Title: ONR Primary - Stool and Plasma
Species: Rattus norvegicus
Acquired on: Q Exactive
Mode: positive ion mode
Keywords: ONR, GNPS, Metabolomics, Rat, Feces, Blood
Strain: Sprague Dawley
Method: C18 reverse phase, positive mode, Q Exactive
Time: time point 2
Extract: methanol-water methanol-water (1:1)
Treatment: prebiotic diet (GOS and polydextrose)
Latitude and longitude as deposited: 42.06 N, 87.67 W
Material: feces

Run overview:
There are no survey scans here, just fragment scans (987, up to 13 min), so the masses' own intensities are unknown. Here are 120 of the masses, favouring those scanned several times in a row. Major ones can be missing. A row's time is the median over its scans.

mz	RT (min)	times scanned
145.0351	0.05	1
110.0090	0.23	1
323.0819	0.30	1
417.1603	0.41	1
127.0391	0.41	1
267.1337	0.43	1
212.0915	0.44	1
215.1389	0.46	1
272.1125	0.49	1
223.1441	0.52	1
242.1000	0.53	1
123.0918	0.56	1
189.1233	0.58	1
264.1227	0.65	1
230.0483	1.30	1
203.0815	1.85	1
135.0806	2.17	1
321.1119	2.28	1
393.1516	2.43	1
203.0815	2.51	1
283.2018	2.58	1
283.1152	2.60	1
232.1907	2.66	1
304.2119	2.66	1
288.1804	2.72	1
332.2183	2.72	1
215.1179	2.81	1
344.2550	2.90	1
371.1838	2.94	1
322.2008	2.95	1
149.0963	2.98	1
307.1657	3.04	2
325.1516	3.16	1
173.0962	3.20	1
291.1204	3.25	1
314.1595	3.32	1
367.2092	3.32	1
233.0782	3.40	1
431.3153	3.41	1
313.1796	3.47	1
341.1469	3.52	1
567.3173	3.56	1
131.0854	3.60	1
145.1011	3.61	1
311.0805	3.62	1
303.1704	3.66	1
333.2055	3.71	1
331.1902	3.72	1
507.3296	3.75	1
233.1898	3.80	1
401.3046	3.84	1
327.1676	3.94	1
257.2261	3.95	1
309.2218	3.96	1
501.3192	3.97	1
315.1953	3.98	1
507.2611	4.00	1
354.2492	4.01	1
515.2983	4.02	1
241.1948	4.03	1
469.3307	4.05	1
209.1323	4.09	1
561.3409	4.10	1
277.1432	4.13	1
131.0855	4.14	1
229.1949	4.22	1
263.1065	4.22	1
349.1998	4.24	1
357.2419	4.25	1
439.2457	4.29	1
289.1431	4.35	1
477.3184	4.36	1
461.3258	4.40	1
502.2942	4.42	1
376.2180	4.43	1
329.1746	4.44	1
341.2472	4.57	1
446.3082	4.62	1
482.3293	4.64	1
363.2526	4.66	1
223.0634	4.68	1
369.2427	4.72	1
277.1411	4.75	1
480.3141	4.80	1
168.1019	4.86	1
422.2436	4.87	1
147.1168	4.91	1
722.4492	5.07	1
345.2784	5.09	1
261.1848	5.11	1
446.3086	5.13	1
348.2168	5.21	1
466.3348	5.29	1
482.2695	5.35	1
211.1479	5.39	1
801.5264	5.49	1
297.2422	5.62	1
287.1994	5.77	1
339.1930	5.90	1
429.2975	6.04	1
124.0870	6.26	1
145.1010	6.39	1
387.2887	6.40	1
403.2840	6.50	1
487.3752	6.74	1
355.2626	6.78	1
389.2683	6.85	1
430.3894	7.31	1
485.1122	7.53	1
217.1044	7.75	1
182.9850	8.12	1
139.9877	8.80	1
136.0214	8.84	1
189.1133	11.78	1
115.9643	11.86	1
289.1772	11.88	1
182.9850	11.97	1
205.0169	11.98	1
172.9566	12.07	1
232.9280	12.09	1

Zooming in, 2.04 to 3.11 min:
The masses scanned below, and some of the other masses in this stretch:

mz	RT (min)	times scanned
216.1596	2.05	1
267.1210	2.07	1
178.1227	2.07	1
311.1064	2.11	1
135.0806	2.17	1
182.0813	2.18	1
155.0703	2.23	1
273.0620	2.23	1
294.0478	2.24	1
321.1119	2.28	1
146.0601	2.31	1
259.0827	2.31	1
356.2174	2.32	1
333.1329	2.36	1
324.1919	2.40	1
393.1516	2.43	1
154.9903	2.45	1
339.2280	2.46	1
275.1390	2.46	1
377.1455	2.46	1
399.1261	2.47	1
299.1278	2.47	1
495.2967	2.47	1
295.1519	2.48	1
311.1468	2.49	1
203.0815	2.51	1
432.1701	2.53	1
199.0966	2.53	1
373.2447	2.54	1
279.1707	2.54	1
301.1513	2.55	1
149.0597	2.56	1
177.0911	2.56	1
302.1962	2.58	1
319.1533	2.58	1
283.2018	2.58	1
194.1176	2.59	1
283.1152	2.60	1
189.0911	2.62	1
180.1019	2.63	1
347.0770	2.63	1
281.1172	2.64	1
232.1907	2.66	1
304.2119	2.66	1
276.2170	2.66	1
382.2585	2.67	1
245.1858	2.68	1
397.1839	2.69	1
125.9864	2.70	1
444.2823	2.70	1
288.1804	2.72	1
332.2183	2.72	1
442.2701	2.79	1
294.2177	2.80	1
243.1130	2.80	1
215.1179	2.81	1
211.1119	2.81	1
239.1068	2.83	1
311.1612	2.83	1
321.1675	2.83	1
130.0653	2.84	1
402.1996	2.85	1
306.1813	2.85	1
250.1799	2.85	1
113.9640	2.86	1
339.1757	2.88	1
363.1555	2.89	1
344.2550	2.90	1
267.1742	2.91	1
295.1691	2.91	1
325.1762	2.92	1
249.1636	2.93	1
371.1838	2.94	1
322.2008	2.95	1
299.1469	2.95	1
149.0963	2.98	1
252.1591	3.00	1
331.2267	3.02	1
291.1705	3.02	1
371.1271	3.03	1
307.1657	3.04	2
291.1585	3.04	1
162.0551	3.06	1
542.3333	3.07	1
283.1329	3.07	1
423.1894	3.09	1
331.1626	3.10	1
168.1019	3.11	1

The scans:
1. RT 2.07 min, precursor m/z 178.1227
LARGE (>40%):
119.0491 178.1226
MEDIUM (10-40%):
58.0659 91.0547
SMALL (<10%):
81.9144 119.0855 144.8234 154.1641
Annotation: The ion is C11H16NO+.
Ranked candidates for C11H16NO [M]+: 0.34 (3-formylphenyl)methyl-trimethylazanium, C[N+](C)(C)Cc1cccc(C=O)c1; 0.27 (2-formylphenyl)methyl-trimethylazanium, C[N+](C)(C)Cc1ccccc1C=O; 0.16 trimethyl(phenacyl)azanium, C[N+](C)(C)CC(=O)c1ccccc1; 0.04 (4-formylphenyl)methyl-trimethylazanium, C[N+](C)(C)Cc1ccc(C=O)cc1; 0.19 other
Peaks: 178.1226 C11H16NO+ precursor; 119.0855 C9H11+; 119.0491 C8H7O+; 91.0547 C7H7+; 58.0659 C3H8N+

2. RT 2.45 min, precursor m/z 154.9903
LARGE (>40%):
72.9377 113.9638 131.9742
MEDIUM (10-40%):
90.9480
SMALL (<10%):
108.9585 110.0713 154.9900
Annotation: Likely inorganic or metal-containing ion.

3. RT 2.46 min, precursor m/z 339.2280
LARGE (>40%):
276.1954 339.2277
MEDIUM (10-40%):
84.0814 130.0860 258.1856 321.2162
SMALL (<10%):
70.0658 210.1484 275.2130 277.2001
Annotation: Tentative composition C18H31N2O4+.
Ranked candidates for C18H30N2O4 [M+H]+: 0.16 NC(CCCCn1cccc1CCCCCCCC(=O)O)C(=O)O (in silico); 0.84 other
Peaks: 339.2277 C18H31N2O4+ precursor; 276.1954 C17H26NO2+; 258.1856 C17H24NO+; 210.1484 C12H20NO2+; 130.0860 C6H12NO2+; 84.0814 C5H10N+; 70.0658 C4H8N+

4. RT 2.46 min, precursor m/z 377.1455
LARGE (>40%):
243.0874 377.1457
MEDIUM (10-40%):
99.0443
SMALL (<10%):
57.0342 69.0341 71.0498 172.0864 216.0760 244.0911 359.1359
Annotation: [M+H]+, C17H20N4O6, n1(CC(O)C(O)C(O)CO)c2nc(=O)nc(O)c-2nc2cc(C)c(C)cc21, Riboflavin [level 2]. Belongs to Organoheterocyclic compounds > Pteridines and derivatives.
Peaks: 377.1457 C17H21N4O6+ precursor; 359.1359 C17H19N4O5+; 216.0760 C11H10N3O2+; 172.0864 C10H10N3+; 99.0443 C5H7O2+; 71.0498 C4H7O+; 69.0341 C4H5O+; 57.0342 C3H5O+

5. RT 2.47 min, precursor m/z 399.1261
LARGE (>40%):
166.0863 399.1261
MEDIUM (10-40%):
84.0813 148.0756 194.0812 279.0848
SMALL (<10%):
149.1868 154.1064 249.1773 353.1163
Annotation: Elutes with scan 4, and together they fit one molecule, C17H20N4O6, as [M+H]+ there and [M+Na]+ here. Likely Riboflavin, Cc1cc2nc3c(=O)[nH]c(=O)nc-3n(CC(O)C(O)C(O)CO)c2cc1C (C17H20N4O6, [M+Na]+).
Ranked candidates for C17H20N4O6 [M+Na]+: 0.83 Riboflavin, Cc1cc2nc3c(=O)[nH]c(=O)nc-3n(CC(O)C(O)C(O)CO)c2cc1C; 0.17 other
Peaks: 399.1261 C17H20N4NaO6+ precursor; 194.0812 C10H12NO3+; 166.0863 C9H12NO2+; 148.0756 C9H10NO+; 84.0813 C5H10N+

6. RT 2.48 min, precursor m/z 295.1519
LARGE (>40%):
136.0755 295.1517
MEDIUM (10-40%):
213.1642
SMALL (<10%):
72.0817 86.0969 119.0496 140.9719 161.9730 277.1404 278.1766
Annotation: Tentative composition C14H24NaO5+. Another ion of the same compound would help confirm this. Some main peaks are unassigned, so the spectrum may be mixed.

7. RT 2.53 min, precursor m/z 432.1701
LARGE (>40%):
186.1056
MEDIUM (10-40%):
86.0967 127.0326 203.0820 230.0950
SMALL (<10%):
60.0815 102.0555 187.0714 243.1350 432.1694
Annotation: Low-mass fragments fit 102.0555 C4H8NO2+, 86.0967 C5H12N+. Possible markers: 86.0967 (leucine or isoleucine immonium). No confident formula. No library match.

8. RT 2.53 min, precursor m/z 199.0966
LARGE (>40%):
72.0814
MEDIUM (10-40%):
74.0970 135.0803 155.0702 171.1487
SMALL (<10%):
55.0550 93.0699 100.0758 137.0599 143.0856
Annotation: Tentative composition C10H15O4+. Another ion of the same compound would help confirm this. Some main peaks are unassigned, so the spectrum may be mixed.

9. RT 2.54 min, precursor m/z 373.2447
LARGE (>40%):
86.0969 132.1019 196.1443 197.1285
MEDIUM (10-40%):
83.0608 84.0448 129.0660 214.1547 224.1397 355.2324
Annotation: Likely formula C17H32N4O5 ([M+H]+, ion C17H33N4O5+).
Ranked candidates for C17H32N4O5 [M+H]+: 0.13 Gln-Ile-Leu, CCC(C)C(NC(=O)C(N)CCC(N)=O)C(=O)NC(CC(C)C)C(=O)O; 0.12 Gln-Leu-Leu, CC(C)CC(NC(=O)C(CC(C)C)NC(=O)C(N)CCC(N)=O)C(=O)O; 0.08 Gln-Leu-Ile, CCC(C)C(NC(=O)C(CC(C)C)NC(=O)C(N)CCC(N)=O)C(=O)O; 0.06 Gln-Ile-Ile, CCC(C)C(NC(=O)C(NC(=O)C(N)CCC(N)=O)C(C)CC)C(=O)O; 0.61 other
Peaks: 224.1397 C11H18N3O2+; 214.1547 C10H20N3O2+; 197.1285 C10H17N2O2+; 196.1443 C10H18N3O+; 132.1019 C6H14NO2+; 129.0660 C5H9N2O2+; 86.0969 C5H12N+; 84.0448 C4H6NO+; 83.0608 C4H7N2+

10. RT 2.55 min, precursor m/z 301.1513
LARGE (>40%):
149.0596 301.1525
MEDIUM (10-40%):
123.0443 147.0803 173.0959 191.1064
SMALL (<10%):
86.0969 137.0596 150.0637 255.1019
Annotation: Likely formula C15H22N2O3 ([M+Na]+, ion C15H22N2NaO3+). A better scan would help confirm this.
Ranked candidates for C15H22N2O3 [M+Na]+: 0.33 tolycaine, CCN(CC)CC(=O)Nc1c(C)cccc1C(=O)OC; 0.67 other
Peaks: 301.1525 C15H22N2NaO3+ precursor; 191.1064 C12H15O2+; 173.0959 C12H13O+; 149.0596 C9H9O2+; 147.0803 C10H11O+; 137.0596 C8H9O2+; 123.0443 C7H7O2+; 86.0969 C5H12N+

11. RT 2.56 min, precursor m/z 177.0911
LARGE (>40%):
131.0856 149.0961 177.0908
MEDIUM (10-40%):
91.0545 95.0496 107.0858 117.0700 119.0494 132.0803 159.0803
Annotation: Likely formula C11H12O2 ([M+H]+, ion C11H13O2+).
Ranked candidates for C11H12O2 [M+H]+: 0.06 tetracyclo[6.3.0.02,6.05,9]undecane-3,11-dione, O=C1CC2C3CC(=O)C4C3CC2C14; 0.04 2,3a,5,6,7,7a-hexahydro-1H-cyclopenta[a]pentalene-3,4-dione, O=C1CCC2=C1C1C(=O)CCC1C2; 0.90 other
Peaks: 177.0908 C11H13O2+ precursor; 159.0803 C11H11O+; 149.0961 C10H13O+; 131.0856 C10H11+; 119.0494 C8H7O+; 117.0700 C9H9+; 107.0858 C8H11+; 95.0496 C6H7O+; 91.0545 C7H7+

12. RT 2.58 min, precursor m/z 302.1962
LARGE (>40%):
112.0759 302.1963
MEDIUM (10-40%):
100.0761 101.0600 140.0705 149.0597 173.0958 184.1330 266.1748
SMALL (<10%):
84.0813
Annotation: Likely formula C15H27NO5 ([M+H]+, ion C15H28NO5+).
Peaks: 302.1963 C15H28NO5+ precursor; 266.1748 C15H24NO3+; 184.1330 C10H18NO2+; 173.0958 C12H13O+; 149.0597 C9H9O2+; 140.0705 C7H10NO2+; 112.0759 C6H10NO+; 101.0600 C5H9O2+; 100.0761 C5H10NO+; 84.0813 C5H10N+

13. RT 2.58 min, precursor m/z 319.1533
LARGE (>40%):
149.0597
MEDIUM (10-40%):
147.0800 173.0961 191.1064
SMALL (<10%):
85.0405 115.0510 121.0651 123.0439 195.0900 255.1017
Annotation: Tentative composition C18H23O5+. Another ion of the same compound would help confirm this.
Peaks: 255.1017 C16H15O3+; 191.1064 C12H15O2+; 173.0961 C12H13O+; 149.0597 C9H9O2+; 147.0800 C10H11O+; 123.0439 C7H7O2+; 121.0651 C8H9O+

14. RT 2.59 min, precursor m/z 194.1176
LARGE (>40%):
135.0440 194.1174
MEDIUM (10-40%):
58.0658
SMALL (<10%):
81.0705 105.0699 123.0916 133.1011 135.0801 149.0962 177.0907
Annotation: Tentatively (4-carboxyphenyl)methyl-trimethylazanium, C[N+](C)(C)Cc1ccc(C(=O)O)cc1 (C11H16NO2, [M]+).
Ranked candidates for C11H16NO2 [M]+: 0.53 (4-carboxyphenyl)methyl-trimethylazanium, C[N+](C)(C)Cc1ccc(C(=O)O)cc1; 0.06 (3-carboxyphenyl)methyl-trimethylazanium, C[N+](C)(C)Cc1cccc(C(=O)O)c1; 0.41 other
Peaks: 194.1174 C11H16NO2+ precursor; 177.0907 C11H13O2+; 149.0962 C10H13O+; 135.0801 C9H11O+; 135.0440 C8H7O2+; 133.1011 C10H13+; 105.0699 C8H9+; 81.0705 C6H9+; 58.0658 C3H8N+

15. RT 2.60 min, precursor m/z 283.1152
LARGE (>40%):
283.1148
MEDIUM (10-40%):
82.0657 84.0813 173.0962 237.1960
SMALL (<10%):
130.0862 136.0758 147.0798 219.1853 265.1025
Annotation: Low-mass fragments fit 136.0758 C8H10NO+, 130.0862 C6H12NO2+, 84.0813 C5H10N+, 82.0657 C5H8N+. Possible markers: 84.0813 (lysine or pipecolate immonium). No confident formula. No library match.

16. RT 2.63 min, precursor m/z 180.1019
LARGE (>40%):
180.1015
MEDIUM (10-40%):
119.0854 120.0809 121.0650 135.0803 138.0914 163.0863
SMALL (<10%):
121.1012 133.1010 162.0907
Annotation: Likely formula C10H13NO2 ([M+H]+, ion C10H14NO2+).
Peaks: 180.1015 C10H14NO2+ precursor; 162.0907 C10H12NO+; 138.0914 C8H12NO+; 135.0803 C9H11O+; 121.1012 C9H13+; 121.0650 C8H9O+; 120.0809 C8H10N+; 119.0854 C9H11+

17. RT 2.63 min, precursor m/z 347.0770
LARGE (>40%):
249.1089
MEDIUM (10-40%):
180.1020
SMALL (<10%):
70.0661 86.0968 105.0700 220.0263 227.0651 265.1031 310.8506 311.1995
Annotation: Tentative composition C12H20NaO8S+.
Peaks: 249.1089 C12H18NaO4+; 105.0700 C8H9+

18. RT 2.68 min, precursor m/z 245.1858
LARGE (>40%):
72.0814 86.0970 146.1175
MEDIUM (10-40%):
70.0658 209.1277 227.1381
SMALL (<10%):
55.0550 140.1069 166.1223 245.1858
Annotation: [M+H]+ of C12H24N2O3; a weak lead is Isoleucylisoleucine, CCC(C)C(N)C(=O)NC(C(=O)O)C(C)CC or something close to it.
Peaks: 245.1858 C12H25N2O3+ precursor; 166.1223 C10H16NO+; 146.1175 C7H16NO2+; 140.1069 C8H14NO+; 86.0970 C5H12N+; 72.0814 C4H10N+; 70.0658 C4H8N+; 55.0550 C4H7+

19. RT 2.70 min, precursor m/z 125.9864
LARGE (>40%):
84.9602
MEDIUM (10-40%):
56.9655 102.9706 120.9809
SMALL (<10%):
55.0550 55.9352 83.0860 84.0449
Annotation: Reads as calcium adduct ion (CaC3H4NO2+).

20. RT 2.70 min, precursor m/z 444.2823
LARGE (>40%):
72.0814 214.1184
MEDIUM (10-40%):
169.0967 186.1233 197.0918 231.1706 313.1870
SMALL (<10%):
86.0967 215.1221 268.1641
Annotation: Likely formula C20H37N5O6 ([M+H]+, ion C20H38N5O6+).
Peaks: 313.1870 C14H25N4O4+; 231.1706 C11H23N2O3+; 214.1184 C9H16N3O3+; 197.0918 C9H13N2O3+; 186.1233 C8H16N3O2+; 169.0967 C8H13N2O2+; 86.0967 C5H12N+; 72.0814 C4H10N+

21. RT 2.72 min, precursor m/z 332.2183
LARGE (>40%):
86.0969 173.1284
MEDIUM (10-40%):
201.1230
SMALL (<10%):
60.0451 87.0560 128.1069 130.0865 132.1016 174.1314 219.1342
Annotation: Likely formula C15H29N3O5 ([M+H]+, ion C15H30N3O5+). Class: Carboxylic acids and derivatives.
Ranked candidates for C15H29N3O5 [M+H]+: 0.16 Ser-Ile-Ile, CCC(C)C(NC(=O)C(NC(=O)C(N)CO)C(C)CC)C(=O)O; 0.10 Ser-Ile-Leu, CCC(C)C(NC(=O)C(N)CO)C(=O)NC(CC(C)C)C(=O)O; 0.04 Ser-Leu-Leu, CC(C)CC(NC(=O)C(CC(C)C)NC(=O)C(N)CO)C(=O)O; 0.04 Ser-Leu-Ile, CCC(C)C(NC(=O)C(CC(C)C)NC(=O)C(N)CO)C(=O)O; 0.66 other
Peaks: 219.1342 C9H19N2O4+; 201.1230 C9H17N2O3+; 173.1284 C8H17N2O2+; 132.1016 C6H14NO2+; 130.0865 C6H12NO2+; 128.1069 C7H14NO+; 87.0560 C3H7N2O+; 86.0969 C5H12N+; 60.0451 C2H6NO+

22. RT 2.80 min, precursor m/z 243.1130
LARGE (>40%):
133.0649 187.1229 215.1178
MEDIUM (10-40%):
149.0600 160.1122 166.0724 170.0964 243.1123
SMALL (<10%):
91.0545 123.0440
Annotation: Tentative composition C14H15N2O2+.
Ranked candidates for C14H14N2O2 [M+H]+: 0.16 O=C1NC(=Cc2ccccc2)C(=O)N2CCCC12; 0.84 other
Peaks: 243.1123 C14H15N2O2+ precursor; 215.1178 C13H15N2O+; 187.1229 C12H15N2+; 170.0964 C12H12N+; 160.1122 C11H14N+; 149.0600 C9H9O2+; 133.0649 C9H9O+; 123.0440 C7H7O2+; 91.0545 C7H7+

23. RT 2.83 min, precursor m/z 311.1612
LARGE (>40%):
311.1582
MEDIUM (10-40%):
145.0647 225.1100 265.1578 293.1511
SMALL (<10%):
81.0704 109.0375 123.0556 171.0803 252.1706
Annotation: Precursor loses H2O to 293.1511. Low-mass fragments fit 123.0556 C6H7N2O+, 81.0704 C6H9+. No confident formula. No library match.

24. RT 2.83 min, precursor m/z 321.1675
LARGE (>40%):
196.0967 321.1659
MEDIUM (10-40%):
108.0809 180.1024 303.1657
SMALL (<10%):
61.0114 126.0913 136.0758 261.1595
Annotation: Tentative composition C16H26NaO5+. Another ion of the same compound would help confirm this. Some main peaks are unassigned, so the spectrum may be mixed.

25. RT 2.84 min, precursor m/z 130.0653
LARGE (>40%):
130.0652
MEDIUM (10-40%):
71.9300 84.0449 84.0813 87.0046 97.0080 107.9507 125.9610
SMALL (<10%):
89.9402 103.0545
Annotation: Tentative composition C9H8N+. Some main peaks are unassigned, so the spectrum may be mixed.

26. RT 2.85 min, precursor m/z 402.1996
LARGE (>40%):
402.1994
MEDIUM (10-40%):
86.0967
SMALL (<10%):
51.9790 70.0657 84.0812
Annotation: Likely formula C19H29N3O5 ([M+Na]+, ion C19H29N3NaO5+). A better scan would help confirm this.
Ranked candidates for C19H29N3O5 [M+Na]+: 0.10 Thr-Ile-Phe, CCC(C)C(NC(=O)C(N)C(C)O)C(=O)NC(Cc1ccccc1)C(=O)O; 0.90 other
Peaks: 402.1994 C19H29N3NaO5+ precursor; 86.0967 C5H12N+; 84.0812 C5H10N+; 70.0657 C4H8N+

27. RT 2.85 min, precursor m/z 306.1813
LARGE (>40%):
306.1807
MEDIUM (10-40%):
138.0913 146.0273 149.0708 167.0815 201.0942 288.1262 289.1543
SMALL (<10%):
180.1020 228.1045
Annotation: Tentative composition C16H24N3O3+. A better scan would help confirm this.
Peaks: 306.1807 C16H24N3O3+ precursor; 289.1543 C16H21N2O3+; 180.1020 C10H14NO2+; 167.0815 C8H11N2O2+; 149.0708 C8H9N2O+; 138.0913 C8H12NO+

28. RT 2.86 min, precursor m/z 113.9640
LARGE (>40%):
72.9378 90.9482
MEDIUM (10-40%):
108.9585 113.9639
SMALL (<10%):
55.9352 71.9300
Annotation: Reads as iron adduct ion (FeC2H4NO+).

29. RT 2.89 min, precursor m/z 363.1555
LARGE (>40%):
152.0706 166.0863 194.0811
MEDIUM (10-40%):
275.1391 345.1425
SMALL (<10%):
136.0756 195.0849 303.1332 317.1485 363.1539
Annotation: Tentative composition C18H23N2O6+.
Peaks: 363.1539 C18H23N2O6+ precursor; 303.1332 C16H19N2O4+; 275.1391 C15H19N2O3+; 194.0811 C10H12NO3+; 166.0863 C9H12NO2+; 152.0706 C8H10NO2+; 136.0756 C8H10NO+

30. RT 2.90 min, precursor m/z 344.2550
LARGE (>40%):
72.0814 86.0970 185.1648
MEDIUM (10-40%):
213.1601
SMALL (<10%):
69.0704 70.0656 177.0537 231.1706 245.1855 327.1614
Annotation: Likely formula C17H33N3O4 ([M+H]+, ion C17H34N3O4+). Class: Polypeptides.
Ranked candidates for C17H33N3O4 [M+H]+: 0.06 Val-Ile-Ile, CCC(C)C(NC(=O)C(NC(=O)C(N)C(C)C)C(C)CC)C(=O)O; 0.04 Val-Ile-Leu, CCC(C)C(NC(=O)C(N)C(C)C)C(=O)NC(CC(C)C)C(=O)O; 0.03 Val-Leu-Ile, CCC(C)C(NC(=O)C(CC(C)C)NC(=O)C(N)C(C)C)C(=O)O; 0.87 other
Peaks: 245.1855 C12H25N2O3+; 213.1601 C11H21N2O2+; 185.1648 C10H21N2O+; 86.0970 C5H12N+; 72.0814 C4H10N+; 70.0656 C4H8N+; 69.0704 C5H9+

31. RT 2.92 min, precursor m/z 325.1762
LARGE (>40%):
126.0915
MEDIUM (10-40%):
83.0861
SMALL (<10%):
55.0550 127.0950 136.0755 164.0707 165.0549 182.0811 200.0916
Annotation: Tentative composition C16H25N2O5+.
Peaks: 200.0916 C9H14NO4+; 182.0811 C9H12NO3+; 165.0549 C9H9O3+; 164.0707 C9H10NO2+; 136.0755 C8H10NO+; 126.0915 C7H12NO+; 83.0861 C6H11+; 55.0550 C4H7+

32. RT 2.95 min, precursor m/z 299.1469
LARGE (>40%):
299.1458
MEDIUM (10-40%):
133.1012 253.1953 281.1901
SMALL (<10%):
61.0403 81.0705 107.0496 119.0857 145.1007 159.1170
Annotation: Low-mass fragments fit 159.1170 C12H15+, 145.1007 C11H13+, 133.1012 C10H13+, 119.0857 C9H11+, 107.0496 C7H7O+, 81.0705 C6H9+. No confident formula. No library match.

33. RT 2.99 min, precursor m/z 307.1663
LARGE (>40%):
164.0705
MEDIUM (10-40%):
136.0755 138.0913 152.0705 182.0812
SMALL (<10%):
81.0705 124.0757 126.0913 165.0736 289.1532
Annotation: The ion is C16H23N2O4+.
Peaks: 182.0812 C9H12NO3+; 164.0705 C9H10NO2+; 152.0705 C8H10NO2+; 138.0913 C8H12NO+; 136.0755 C8H10NO+; 126.0913 C7H12NO+; 124.0757 C7H10NO+; 81.0705 C6H9+

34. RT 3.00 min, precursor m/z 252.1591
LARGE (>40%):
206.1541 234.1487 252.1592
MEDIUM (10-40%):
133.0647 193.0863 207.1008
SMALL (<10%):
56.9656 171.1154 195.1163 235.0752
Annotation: Likely formula C14H21NO3 ([M+H]+, ion C14H22NO3+).
Ranked candidates for C14H21NO3 [M+H]+: 0.10 CC(C)CC(NCCc1ccc(O)cc1)C(=O)O; 0.06 8-(5-hydroxy-6-methyl-2-pyridinyl)octanoic acid, Cc1nc(CCCCCCCC(=O)O)ccc1O; 0.05 2-[(2-hydroxy-2-phenylethyl)amino]-4-methylpentanoic acid, CC(C)CC(NCC(O)c1ccccc1)C(=O)O; 0.79 other
Peaks: 252.1592 C14H22NO3+ precursor; 234.1487 C14H20NO2+; 207.1008 C12H15O3+; 206.1541 C13H20NO+; 193.0863 C11H13O3+; 133.0647 C9H9O+

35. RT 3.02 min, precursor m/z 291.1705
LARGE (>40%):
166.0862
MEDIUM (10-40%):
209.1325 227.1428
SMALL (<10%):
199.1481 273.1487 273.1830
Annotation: Tentative composition C19H24NaO+. Another ion of the same compound would help confirm this. Some main peaks are unassigned, so the spectrum may be mixed.

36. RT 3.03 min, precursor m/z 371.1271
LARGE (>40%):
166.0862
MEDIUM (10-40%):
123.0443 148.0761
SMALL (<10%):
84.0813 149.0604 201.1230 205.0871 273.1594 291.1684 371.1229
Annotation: Low-mass fragments fit 123.0443 C7H7O2+, 84.0813 C5H10N+. Candidate ion formulas, none certain: C16H23N2O6S+, score 0.33. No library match.

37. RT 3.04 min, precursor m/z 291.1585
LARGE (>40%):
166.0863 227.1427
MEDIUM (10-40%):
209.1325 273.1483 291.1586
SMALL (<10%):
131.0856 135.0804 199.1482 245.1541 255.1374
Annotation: Tentative composition C17H23O4+.

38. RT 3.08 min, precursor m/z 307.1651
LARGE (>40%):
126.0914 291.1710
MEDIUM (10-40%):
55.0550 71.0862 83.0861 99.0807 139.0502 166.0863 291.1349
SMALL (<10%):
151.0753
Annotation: Tentative composition C16H23N2O4+. A better scan would help confirm this.
Peaks: 291.1349 C15H19N2O4+; 166.0863 C9H12NO2+; 151.0753 C9H11O2+; 139.0502 C6H7N2O2+; 126.0914 C7H12NO+; 99.0807 C6H11O+; 83.0861 C6H11+; 71.0862 C5H11+; 55.0550 C4H7+

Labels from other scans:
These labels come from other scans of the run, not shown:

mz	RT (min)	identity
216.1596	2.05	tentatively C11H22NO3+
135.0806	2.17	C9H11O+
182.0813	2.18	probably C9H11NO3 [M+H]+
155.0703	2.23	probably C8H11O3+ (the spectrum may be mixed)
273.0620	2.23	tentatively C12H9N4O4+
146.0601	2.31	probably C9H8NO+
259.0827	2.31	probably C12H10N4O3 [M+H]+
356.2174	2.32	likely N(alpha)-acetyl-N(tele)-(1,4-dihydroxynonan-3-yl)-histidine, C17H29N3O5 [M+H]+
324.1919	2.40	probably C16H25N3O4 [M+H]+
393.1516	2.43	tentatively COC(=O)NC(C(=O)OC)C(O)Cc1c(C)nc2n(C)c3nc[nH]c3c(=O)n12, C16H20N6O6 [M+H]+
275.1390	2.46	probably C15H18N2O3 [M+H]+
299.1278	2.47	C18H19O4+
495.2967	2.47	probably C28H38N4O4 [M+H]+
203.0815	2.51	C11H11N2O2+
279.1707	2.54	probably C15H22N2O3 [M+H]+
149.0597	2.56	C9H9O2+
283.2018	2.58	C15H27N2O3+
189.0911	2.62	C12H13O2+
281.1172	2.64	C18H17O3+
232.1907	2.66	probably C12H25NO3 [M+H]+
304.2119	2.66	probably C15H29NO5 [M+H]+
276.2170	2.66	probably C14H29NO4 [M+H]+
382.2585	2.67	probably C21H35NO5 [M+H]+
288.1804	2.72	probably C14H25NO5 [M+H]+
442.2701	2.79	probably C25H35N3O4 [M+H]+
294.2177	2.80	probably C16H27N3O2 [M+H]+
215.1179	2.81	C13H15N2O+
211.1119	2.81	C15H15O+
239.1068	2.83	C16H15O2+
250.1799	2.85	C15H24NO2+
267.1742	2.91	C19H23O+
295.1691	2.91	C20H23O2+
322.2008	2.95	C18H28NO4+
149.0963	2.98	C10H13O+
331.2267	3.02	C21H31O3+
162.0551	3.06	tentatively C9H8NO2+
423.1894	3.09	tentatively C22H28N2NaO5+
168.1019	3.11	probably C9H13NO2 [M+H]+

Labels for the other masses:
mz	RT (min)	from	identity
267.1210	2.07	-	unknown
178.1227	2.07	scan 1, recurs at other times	C11H16NO+ (perhaps background, or a peak's tail)
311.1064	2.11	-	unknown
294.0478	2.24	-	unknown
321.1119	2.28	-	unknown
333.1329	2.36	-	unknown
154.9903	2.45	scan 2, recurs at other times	probably an inorganic or metal-containing ion (perhaps background, or a peak's tail)
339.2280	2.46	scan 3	tentatively C18H31N2O4+
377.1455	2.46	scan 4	putatively Riboflavin, C17H20N4O6 [M+H]+
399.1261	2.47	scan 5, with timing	probably [M+Na]+ of the molecule that gives 377.1455 (putatively Riboflavin)
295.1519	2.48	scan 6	tentatively C14H24NaO5+ (the spectrum may be mixed)
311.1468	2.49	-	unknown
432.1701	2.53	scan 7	unknown
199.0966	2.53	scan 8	tentatively C10H15O4+ (the spectrum may be mixed)
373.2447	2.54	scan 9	probably C17H32N4O5 [M+H]+
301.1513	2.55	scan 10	probably C15H22N2O3 [M+Na]+
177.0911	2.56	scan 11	probably C11H12O2 [M+H]+
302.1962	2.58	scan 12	probably C15H27NO5 [M+H]+
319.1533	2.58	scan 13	tentatively C18H23O5+
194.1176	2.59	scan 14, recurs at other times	tentatively (4-carboxyphenyl)methyl-trimethylazanium, C11H16NO2 [M]+, usually a lab contaminant (perhaps background, or a peak's tail)
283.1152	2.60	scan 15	unknown
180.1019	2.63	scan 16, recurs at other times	probably C10H13NO2 [M+H]+ (perhaps background, or a peak's tail)
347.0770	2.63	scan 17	tentatively C12H20NaO8S+
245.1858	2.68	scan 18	tentatively Isoleucylisoleucine or an isomer, C12H24N2O3 [M+H]+
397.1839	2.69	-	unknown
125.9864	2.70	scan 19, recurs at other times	probably a calcium adduct ion (perhaps background, or a peak's tail)
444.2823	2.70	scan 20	probably C20H37N5O6 [M+H]+
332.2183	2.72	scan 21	probably C15H29N3O5 [M+H]+
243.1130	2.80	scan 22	tentatively C14H15N2O2+
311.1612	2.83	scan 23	unknown
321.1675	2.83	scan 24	tentatively C16H26NaO5+ (the spectrum may be mixed)
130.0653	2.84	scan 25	tentatively C9H8N+ (the spectrum may be mixed)
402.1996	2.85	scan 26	probably C19H29N3O5 [M+Na]+
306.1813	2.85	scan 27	tentatively C16H24N3O3+
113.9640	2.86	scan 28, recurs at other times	probably an iron adduct ion (perhaps background, or a peak's tail)
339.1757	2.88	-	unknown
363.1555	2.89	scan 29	tentatively C18H23N2O6+
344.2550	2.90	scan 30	probably C17H33N3O4 [M+H]+
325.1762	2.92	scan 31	tentatively C16H25N2O5+
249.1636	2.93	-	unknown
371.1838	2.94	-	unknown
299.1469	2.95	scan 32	unknown
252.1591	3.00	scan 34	probably C14H21NO3 [M+H]+
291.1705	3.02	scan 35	tentatively C19H24NaO+ (the spectrum may be mixed)
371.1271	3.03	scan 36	unknown
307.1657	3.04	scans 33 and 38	C16H23N2O4+
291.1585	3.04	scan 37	tentatively C17H23O4+
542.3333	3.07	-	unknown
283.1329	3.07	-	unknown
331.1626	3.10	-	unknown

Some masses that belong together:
- At 2.46 min, 2 masses probably come from one molecule, putatively Riboflavin (C17H20N4O6): 377.1455 [M+H]+ and 399.1261 [M+Na]+.